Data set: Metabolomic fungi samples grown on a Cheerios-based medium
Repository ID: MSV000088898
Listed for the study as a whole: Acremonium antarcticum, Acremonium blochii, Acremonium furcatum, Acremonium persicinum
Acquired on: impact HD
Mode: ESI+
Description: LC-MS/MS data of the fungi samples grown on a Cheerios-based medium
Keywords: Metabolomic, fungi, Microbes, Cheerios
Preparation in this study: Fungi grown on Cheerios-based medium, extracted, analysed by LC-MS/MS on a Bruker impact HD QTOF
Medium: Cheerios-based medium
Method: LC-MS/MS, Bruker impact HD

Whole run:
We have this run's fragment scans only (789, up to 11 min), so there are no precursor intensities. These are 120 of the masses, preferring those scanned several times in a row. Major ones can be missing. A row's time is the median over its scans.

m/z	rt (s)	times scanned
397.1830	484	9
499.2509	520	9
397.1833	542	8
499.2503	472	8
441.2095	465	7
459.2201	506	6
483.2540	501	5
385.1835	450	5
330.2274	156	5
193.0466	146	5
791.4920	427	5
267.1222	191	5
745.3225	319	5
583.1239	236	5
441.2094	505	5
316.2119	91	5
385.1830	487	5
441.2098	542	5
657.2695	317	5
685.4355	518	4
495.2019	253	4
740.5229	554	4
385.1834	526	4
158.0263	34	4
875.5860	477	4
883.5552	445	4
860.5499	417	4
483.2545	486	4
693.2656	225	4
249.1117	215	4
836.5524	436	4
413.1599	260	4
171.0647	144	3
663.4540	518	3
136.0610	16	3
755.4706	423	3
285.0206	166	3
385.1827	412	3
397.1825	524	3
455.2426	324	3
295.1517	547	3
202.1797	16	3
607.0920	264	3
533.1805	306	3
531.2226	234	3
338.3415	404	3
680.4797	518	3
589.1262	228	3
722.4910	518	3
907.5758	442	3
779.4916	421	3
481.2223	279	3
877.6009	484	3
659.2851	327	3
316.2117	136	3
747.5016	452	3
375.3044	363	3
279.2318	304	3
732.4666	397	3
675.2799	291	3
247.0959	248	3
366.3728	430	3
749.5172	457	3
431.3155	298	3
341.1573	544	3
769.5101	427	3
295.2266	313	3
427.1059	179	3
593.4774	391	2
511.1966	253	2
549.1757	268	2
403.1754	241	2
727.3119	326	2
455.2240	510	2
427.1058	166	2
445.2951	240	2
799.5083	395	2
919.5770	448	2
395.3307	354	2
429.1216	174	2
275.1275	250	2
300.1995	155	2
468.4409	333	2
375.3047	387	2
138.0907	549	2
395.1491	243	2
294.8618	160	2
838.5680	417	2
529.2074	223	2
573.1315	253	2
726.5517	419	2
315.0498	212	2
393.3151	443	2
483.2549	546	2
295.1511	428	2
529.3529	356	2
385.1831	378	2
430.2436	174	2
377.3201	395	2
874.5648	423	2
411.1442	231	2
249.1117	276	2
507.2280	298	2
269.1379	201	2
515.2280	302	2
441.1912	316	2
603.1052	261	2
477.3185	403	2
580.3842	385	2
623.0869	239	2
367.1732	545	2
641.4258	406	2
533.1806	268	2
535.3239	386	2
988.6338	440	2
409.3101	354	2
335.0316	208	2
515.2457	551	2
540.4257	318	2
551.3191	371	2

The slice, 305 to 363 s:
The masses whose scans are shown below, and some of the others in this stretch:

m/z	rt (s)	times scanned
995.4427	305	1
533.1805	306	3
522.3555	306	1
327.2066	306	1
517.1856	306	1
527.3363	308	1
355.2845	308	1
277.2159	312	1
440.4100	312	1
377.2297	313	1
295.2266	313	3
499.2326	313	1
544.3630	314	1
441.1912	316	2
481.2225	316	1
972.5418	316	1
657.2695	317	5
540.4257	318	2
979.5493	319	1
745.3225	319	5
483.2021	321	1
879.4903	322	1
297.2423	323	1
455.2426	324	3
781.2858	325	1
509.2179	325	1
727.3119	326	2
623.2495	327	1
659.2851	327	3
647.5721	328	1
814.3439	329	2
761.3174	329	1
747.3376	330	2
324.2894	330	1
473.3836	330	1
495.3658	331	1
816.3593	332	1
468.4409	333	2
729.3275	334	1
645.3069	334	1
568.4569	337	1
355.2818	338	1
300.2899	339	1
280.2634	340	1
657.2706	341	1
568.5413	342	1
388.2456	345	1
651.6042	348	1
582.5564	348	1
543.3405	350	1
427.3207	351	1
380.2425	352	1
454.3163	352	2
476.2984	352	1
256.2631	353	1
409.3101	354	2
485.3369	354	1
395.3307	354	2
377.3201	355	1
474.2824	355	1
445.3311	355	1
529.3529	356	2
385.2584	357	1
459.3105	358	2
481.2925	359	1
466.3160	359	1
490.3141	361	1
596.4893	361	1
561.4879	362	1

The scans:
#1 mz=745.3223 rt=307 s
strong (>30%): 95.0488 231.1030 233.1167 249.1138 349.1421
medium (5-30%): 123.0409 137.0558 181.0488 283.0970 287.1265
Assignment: Likely formula C42H48O12 ([M+H]+, ion C42H49O12+). This scan alone may not settle the call.
Peak formulas, by exact mass: 95.0488 C6H7O+; 181.0488 C9H9O4+; 233.1167 C14H17O3+; 287.1265 C17H19O4+; 349.1421 C22H21O4+

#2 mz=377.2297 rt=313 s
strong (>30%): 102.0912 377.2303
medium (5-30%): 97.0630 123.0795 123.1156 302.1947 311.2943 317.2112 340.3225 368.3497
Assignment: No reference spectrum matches. No formula scored well. By mass alone: 123.1156 C9H15+, 102.0912 C5H12NO+.

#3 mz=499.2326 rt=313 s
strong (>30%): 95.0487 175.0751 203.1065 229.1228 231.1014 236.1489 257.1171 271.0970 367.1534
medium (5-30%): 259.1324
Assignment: Likely formula C28H34O8 ([M+H]+, ion C28H35O8+).
Chance of each structure for C28H34O8 [M+H]+: CC=CC=CC(=O)C1C(=O)C2(C)C(=O)C(C)(O)C1C(C1(C)OC(=O)C(C)C1=O)C2C(=O)CCC=CC: 14%; not listed: 86%
Peak formulas, by exact mass: 95.0487 C6H7O+; 175.0751 C11H11O2+; 203.1065 C13H15O2+; 231.1014 C14H15O3+; 257.1171 C16H17O3+; 259.1324 C16H19O3+; 367.1534 C22H23O5+

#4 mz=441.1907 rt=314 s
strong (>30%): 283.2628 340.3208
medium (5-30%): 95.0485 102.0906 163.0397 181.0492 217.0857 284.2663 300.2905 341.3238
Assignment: Best ion formula, uncertain: C25H29O7+. Some main peaks are unassigned, so the spectrum may be mixed.

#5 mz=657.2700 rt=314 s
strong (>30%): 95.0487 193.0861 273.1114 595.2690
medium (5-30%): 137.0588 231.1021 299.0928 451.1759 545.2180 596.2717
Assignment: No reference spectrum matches. No formula scored well. By mass alone: 95.0487 C6H7O+.

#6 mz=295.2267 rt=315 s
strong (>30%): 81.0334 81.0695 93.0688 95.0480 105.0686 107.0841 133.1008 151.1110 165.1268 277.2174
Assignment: A weak lead: FA 18:3;O, C18H30O3, [M+H]+.
Peak formulas, by exact mass: 81.0334 C5H5O+; 81.0695 C6H9+; 93.0688 C7H9+; 95.0480 C6H7O+; 105.0686 C8H9+; 107.0841 C8H11+; 133.1008 C10H13+; 151.1110 C10H15O+; 165.1268 C11H17O+

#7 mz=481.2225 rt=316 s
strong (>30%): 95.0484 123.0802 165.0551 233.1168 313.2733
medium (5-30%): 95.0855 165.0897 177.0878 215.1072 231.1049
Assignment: Best ion formula, uncertain: C28H33O7+. Another ion of the same compound would help confirm this.

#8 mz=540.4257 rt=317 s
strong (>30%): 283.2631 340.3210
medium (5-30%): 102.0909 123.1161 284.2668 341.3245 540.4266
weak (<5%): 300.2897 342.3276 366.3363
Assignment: Likely formula C31H57NO6 ([M+H]+, ion C31H58NO6+).
Chance of each structure for C31H57NO6 [M+H]+: CCCCCCCCCCCCCCCC(=O)OCCN1C(C)(C)CC(OC(=O)CCC(=O)O)CC1(C)C (in silico): 23%; not listed: 77%
Peak formulas, by exact mass: 102.0909 C5H12NO+; 123.1161 C9H15+; 283.2631 C18H35O2+; 340.3210 C21H42NO2+; 366.3363 C23H44NO2+; 540.4266 C31H58NO6+ (precursor)

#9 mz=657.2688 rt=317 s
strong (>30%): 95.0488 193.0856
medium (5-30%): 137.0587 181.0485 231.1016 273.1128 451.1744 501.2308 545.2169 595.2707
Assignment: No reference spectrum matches. No formula scored well. By mass alone: 95.0488 C6H7O+.

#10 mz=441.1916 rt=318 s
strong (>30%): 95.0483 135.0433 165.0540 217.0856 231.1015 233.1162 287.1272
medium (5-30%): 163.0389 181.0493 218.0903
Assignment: Likely formula C25H28O7 ([M+H]+, ion C25H29O7+).
Peak formulas, by exact mass: 95.0483 C6H7O+; 135.0433 C8H7O2+; 163.0389 C9H7O3+; 165.0540 C9H9O3+; 181.0493 C9H9O4+; 217.0856 C13H13O3+; 231.1015 C14H15O3+; 233.1162 C14H17O3+; 287.1272 C17H19O4+

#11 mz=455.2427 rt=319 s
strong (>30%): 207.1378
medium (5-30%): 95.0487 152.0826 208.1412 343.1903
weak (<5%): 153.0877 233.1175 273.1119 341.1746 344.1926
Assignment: Best ion formula, uncertain: C27H35O6+.
Peak formulas, by exact mass: 95.0487 C6H7O+; 152.0826 C9H12O2+•; 207.1378 C13H19O2+; 343.1903 C21H27O4+

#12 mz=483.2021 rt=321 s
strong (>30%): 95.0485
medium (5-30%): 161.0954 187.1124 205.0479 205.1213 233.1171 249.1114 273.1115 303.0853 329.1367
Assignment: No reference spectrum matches. No formula scored well.

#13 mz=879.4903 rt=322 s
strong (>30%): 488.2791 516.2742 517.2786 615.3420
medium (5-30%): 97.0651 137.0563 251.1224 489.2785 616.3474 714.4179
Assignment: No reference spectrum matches. No formula scored well. By mass alone: 97.0651 C6H9O+.

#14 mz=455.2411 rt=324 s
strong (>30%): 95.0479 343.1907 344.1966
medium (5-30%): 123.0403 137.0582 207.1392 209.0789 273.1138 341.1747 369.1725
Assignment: Best ion formula, uncertain: C27H35O6+. This scan alone may not settle the call.
Peak formulas, by exact mass: 95.0479 C6H7O+; 209.0789 C11H13O4+; 341.1747 C21H25O4+; 343.1907 C21H27O4+

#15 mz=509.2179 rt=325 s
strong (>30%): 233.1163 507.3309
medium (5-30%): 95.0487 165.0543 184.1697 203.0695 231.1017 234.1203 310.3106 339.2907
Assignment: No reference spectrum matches. No formula scored well. By mass alone: 95.0487 C6H7O+.

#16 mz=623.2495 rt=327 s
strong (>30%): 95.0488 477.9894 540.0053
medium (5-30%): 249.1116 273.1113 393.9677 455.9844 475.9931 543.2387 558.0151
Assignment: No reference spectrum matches. No formula scored well. By mass alone: 95.0488 C6H7O+.

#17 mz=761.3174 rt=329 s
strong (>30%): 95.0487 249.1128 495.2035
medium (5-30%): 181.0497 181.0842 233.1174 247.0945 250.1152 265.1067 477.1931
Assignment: Best ion formula, uncertain: C42H49O13+. This scan alone may not settle the call.
Peak formulas, by exact mass: 95.0487 C6H7O+; 181.0497 C9H9O4+; 181.0842 C10H13O3+; 233.1174 C14H17O3+; 247.0945 C14H15O4+; 265.1067 C14H17O5+; 477.1931 C21H33O12+; 495.2035 C21H35O13+

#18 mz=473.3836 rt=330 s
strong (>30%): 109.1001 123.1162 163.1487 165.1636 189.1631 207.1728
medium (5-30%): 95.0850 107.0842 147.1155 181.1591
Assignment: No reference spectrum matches. Formula candidates: C27H53O6+, score 0.59. The first would be C27H52O6 as [M+H]+. If C27H53O6+: fragment formulas: 207.1728 C14H23O+, 189.1631 C14H21+, 165.1636 C12H21+, 147.1155 C11H15+, 123.1162 C9H15+, 109.1001 C8H13+, 107.0842 C8H11+, 95.0850 C7H11+.

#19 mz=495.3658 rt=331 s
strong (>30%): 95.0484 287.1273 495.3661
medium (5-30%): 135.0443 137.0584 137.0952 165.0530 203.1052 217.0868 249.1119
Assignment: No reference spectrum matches. No formula scored well.

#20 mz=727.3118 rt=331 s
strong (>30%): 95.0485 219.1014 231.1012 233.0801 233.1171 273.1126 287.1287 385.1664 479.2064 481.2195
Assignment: Best ion formula, uncertain: C42H47O11+. Another ion of the same compound would help confirm this.
Peak formulas, by exact mass: 95.0485 C6H7O+; 219.1014 C13H15O3+; 231.1012 C14H15O3+; 233.0801 C13H13O4+; 233.1171 C14H17O3+; 479.2064 C28H31O7+; 481.2195 C28H33O7+

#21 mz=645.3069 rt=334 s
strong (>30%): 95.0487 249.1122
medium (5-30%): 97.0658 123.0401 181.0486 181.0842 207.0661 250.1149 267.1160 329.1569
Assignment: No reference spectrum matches. No formula scored well. By mass alone: 95.0487 C6H7O+.

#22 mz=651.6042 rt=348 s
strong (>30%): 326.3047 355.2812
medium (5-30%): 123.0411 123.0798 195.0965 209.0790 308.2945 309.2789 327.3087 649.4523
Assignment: Best ion formula, uncertain: C40H79N2O4+.
Peak formulas, by exact mass: 209.0790 C11H13O4+; 308.2945 C20H38NO+; 309.2789 C20H37O2+; 326.3047 C20H40NO2+; 355.2812 C21H39O4+

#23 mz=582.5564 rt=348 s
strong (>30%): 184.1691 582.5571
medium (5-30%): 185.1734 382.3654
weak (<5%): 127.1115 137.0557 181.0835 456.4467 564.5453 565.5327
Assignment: Best ion formula, uncertain: C35H72N3O3+. This scan alone may not settle the call.
Peak formulas, by exact mass: 127.1115 C8H15O+; 184.1691 C11H22NO+; 382.3654 C24H48NO2+; 564.5453 C35H70N3O2+ (loss of H2O); 582.5571 C35H72N3O3+ (precursor)

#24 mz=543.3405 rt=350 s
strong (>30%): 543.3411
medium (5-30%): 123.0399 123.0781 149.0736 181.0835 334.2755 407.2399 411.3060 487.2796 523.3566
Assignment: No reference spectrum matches. No formula scored well.

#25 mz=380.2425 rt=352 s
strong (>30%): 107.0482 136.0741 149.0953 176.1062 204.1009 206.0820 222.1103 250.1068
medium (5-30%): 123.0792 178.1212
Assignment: Likely formula C21H33NO5 ([M+H]+, ion C21H34NO5+).
Peak formulas, by exact mass: 107.0482 C7H7O+; 136.0741 C8H10NO+; 149.0953 C10H13O+; 176.1062 C11H14NO+; 178.1212 C11H16NO+; 204.1009 C12H14NO2+; 222.1103 C12H16NO3+; 250.1068 C13H16NO4+

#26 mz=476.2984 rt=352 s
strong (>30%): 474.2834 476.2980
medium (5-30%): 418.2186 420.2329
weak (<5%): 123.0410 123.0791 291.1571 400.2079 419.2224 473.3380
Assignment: Best ion formula, uncertain: C25H43NNaO6+. This scan alone may not settle the call.

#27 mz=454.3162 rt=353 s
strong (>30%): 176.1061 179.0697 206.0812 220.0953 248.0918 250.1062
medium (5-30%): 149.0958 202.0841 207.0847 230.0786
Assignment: Best ion formula, uncertain: C25H44NO6+. Another ion of the same compound would help confirm this.
Peak formulas, by exact mass: 149.0958 C10H13O+; 176.1061 C11H14NO+; 179.0697 C10H11O3+; 206.0812 C11H12NO3+; 220.0953 C12H14NO3+; 230.0786 C10H14O6+•; 248.0918 C13H14NO4+

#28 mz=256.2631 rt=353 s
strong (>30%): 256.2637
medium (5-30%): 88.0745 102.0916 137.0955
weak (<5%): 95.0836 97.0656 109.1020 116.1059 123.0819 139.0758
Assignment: Ion formula C16H34NO+; adduct and structure open.

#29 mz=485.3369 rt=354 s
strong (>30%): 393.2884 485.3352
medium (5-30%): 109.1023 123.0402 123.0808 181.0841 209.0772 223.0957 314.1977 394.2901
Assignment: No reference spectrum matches. No formula scored well.

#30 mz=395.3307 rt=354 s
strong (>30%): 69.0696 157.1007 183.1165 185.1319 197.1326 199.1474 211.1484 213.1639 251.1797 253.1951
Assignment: Ion formula C28H43O+; adduct and structure open.
Chance of each structure: Cerevisterol, CC(C)C(C)C=CC(C)C1CCC2C3=CC(O)C4(O)CC(O)CCC4(C)C3CCC21C as [M+H-2H2O]+: 17%; ergosta-5,7,22,24(28)-tetraen-3beta-ol, C=C(C=CC(C)C1CCC2C3=CC=C4CC(O)CCC4(C)C3CCC21C)C(C)C as [M+H]+: 14%; 2beta,3beta,12alpha-trihydroxyergosta-7,22-diene, CC(C)C(C)C=CC(C)C1CCC2C3=CCC4CC(O)C(O)CC4(C)C3CC(O)C21C as [M+H-2H2O]+: 6%; not listed: 63%
Peak formulas, by exact mass: 69.0696 C5H9+; 157.1007 C12H13+; 183.1165 C14H15+; 185.1319 C14H17+; 197.1326 C15H17+; 199.1474 C15H19+; 213.1639 C16H21+; 253.1951 C19H25+

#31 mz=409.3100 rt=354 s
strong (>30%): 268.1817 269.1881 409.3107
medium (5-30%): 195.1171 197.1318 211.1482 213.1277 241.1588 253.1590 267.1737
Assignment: Best ion formula, uncertain: C28H41O2+.
Peak formulas, by exact mass: 197.1318 C15H17+; 211.1482 C16H19+; 241.1588 C17H21O+; 267.1737 C19H23O+; 268.1817 C19H24O+•; 269.1881 C19H25O+; 409.3107 C28H41O2+ (precursor)

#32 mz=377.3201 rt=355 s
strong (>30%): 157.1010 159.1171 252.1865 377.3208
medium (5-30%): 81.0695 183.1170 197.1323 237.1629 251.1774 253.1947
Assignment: Best ion formula, uncertain: C28H41+.
Peak formulas, by exact mass: 81.0695 C6H9+; 157.1010 C12H13+; 183.1170 C14H15+; 197.1323 C15H17+; 237.1629 C18H21+; 251.1774 C19H23+; 252.1865 C19H24+•; 253.1947 C19H25+; 377.3208 C28H41+ (precursor)

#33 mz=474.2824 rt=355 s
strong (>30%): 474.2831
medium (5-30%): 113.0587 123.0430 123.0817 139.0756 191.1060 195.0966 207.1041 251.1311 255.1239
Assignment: Best ion formula, uncertain: C27H40NO6+. This scan alone may not settle the call.

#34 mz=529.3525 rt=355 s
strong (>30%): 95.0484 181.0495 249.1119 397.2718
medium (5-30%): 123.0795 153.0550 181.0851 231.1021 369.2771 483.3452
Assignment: Best ion formula, uncertain: C32H49O6+.
Peak formulas, by exact mass: 95.0484 C6H7O+; 181.0495 C9H9O4+; 181.0851 C10H13O3+; 249.1119 C14H17O4+; 369.2771 C25H37O2+; 397.2718 C26H37O3+; 483.3452 C31H47O4+ (loss of CH2O2)

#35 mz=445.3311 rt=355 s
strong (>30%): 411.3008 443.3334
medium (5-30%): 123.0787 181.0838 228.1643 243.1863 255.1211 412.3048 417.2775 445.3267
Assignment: Best ion formula, uncertain: C28H45O4+. Some main peaks are unassigned, so the spectrum may be mixed.

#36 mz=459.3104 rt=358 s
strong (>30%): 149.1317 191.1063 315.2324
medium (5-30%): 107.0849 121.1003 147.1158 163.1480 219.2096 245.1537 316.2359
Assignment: Likely formula C28H42O5 ([M+H]+, ion C28H43O5+).
Chance of each structure for C28H42O5 [M+H]+: Chaxine B, CC(C)C(C)C=CC(C)C1CCC2C(=CC(=O)OC3(C)CCC(O)CC3=O)C(=O)CCC21C: 19%; not listed: 81%
Peak formulas, by exact mass: 107.0849 C8H11+; 121.1003 C9H13+; 147.1158 C11H15+; 149.1317 C11H17+; 163.1480 C12H19+; 191.1063 C12H15O2+; 219.2096 C16H27+; 245.1537 C16H21O2+

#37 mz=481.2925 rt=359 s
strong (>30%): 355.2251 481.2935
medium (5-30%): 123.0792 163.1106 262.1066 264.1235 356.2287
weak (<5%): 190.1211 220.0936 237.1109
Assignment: Appears at about the same time as scan 36, and the two masses fit one molecule, C28H42O5, as [M+H]+ there and [M+Na]+ here. From this scan alone: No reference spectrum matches. No formula scored well.

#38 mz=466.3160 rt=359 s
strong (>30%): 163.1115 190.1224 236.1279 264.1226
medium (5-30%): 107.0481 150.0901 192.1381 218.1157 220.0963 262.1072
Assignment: Best ion formula, uncertain: C26H44NO6+. Another ion of the same compound would help confirm this.
Peak formulas, by exact mass: 107.0481 C7H7O+; 150.0901 C9H12NO+; 163.1115 C11H15O+; 190.1224 C12H16NO+; 192.1381 C12H18NO+; 218.1157 C13H16NO2+; 220.0963 C12H14NO3+; 236.1279 C13H18NO3+; 264.1226 C14H18NO4+

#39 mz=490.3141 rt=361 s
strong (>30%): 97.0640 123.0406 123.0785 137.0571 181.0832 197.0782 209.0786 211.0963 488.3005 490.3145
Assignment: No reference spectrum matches. No formula scored well.

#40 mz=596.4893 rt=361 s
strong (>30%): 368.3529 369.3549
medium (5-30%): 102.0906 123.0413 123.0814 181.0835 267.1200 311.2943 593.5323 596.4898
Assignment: Best ion formula, uncertain: C35H66NO6+. This scan alone may not settle the call.

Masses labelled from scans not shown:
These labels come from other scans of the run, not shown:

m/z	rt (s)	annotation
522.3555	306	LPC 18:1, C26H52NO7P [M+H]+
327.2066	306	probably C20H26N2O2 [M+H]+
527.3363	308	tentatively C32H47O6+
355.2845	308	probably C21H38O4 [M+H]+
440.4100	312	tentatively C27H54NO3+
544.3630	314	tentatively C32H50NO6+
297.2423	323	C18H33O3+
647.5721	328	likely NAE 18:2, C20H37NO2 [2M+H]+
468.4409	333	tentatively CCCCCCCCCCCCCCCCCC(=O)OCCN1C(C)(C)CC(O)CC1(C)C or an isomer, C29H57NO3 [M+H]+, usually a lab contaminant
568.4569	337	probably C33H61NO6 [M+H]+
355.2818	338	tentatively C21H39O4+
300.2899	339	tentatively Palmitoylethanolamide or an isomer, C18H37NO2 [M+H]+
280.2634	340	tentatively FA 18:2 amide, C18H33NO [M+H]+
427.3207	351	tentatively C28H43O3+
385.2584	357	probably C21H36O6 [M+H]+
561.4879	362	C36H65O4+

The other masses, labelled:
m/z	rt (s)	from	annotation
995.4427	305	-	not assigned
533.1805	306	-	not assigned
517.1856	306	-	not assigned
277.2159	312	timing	probably [M+H-H2O]+ of the molecule that gives 295.2266 (tentatively FA 18:3;O)
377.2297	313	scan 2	not assigned
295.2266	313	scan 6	tentatively FA 18:3;O, C18H30O3 [M+H]+
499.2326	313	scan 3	probably C28H34O8 [M+H]+
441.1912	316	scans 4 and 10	probably C25H28O7 [M+H]+
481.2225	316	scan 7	tentatively C28H33O7+
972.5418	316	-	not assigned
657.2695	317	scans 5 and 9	not assigned
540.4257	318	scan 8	probably C31H57NO6 [M+H]+
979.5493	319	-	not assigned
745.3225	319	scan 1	probably C42H48O12 [M+H]+
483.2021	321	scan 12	not assigned
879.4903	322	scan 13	not assigned
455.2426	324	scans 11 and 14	tentatively C27H35O6+
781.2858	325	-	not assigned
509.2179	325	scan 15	not assigned
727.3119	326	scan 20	tentatively C42H47O11+
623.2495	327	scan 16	not assigned
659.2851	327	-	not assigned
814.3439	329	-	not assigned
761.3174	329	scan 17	tentatively C42H49O13+
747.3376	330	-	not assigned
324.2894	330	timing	probably [M+H]+ of the molecule that gives 647.5721 (likely NAE 18:2)
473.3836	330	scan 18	not assigned
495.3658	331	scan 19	not assigned
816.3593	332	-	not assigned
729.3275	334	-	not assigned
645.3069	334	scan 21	not assigned
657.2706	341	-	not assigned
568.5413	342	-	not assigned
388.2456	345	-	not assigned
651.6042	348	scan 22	tentatively C40H79N2O4+
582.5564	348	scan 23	tentatively C35H72N3O3+
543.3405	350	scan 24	not assigned
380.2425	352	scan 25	probably C21H33NO5 [M+H]+
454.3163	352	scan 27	tentatively C25H44NO6+
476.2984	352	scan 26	tentatively C25H43NNaO6+
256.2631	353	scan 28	probably C16H34NO+
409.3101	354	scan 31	tentatively C28H41O2+
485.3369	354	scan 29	not assigned
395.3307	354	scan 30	C28H43O+
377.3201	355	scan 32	tentatively C28H41+
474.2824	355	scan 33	tentatively C27H40NO6+
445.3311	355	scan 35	tentatively C28H45O4+ (the spectrum may be mixed)
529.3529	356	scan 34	tentatively C32H49O6+
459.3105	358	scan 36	probably C28H42O5 [M+H]+
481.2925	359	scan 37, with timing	probably [M+Na]+ of the molecule that gives 459.3105 (C28H42O5)
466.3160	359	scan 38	tentatively C26H44NO6+
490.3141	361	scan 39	not assigned
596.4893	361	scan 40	tentatively C35H66NO6+

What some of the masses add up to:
- At 313 s, 2 masses probably come from one molecule, tentatively FA 18:3;O (C18H30O3): 295.2266 [M+H]+ and 277.2159 [M+H-H2O]+.
- At 328 s, 2 masses probably come from one molecule, likely NAE 18:2 (C20H37NO2): 647.5721 [2M+H]+ and 324.2894 [M+H]+.
- At 358 s, 2 masses probably come from one molecule, C28H42O5: 459.3105 [M+H]+ and 481.2925 [M+Na]+.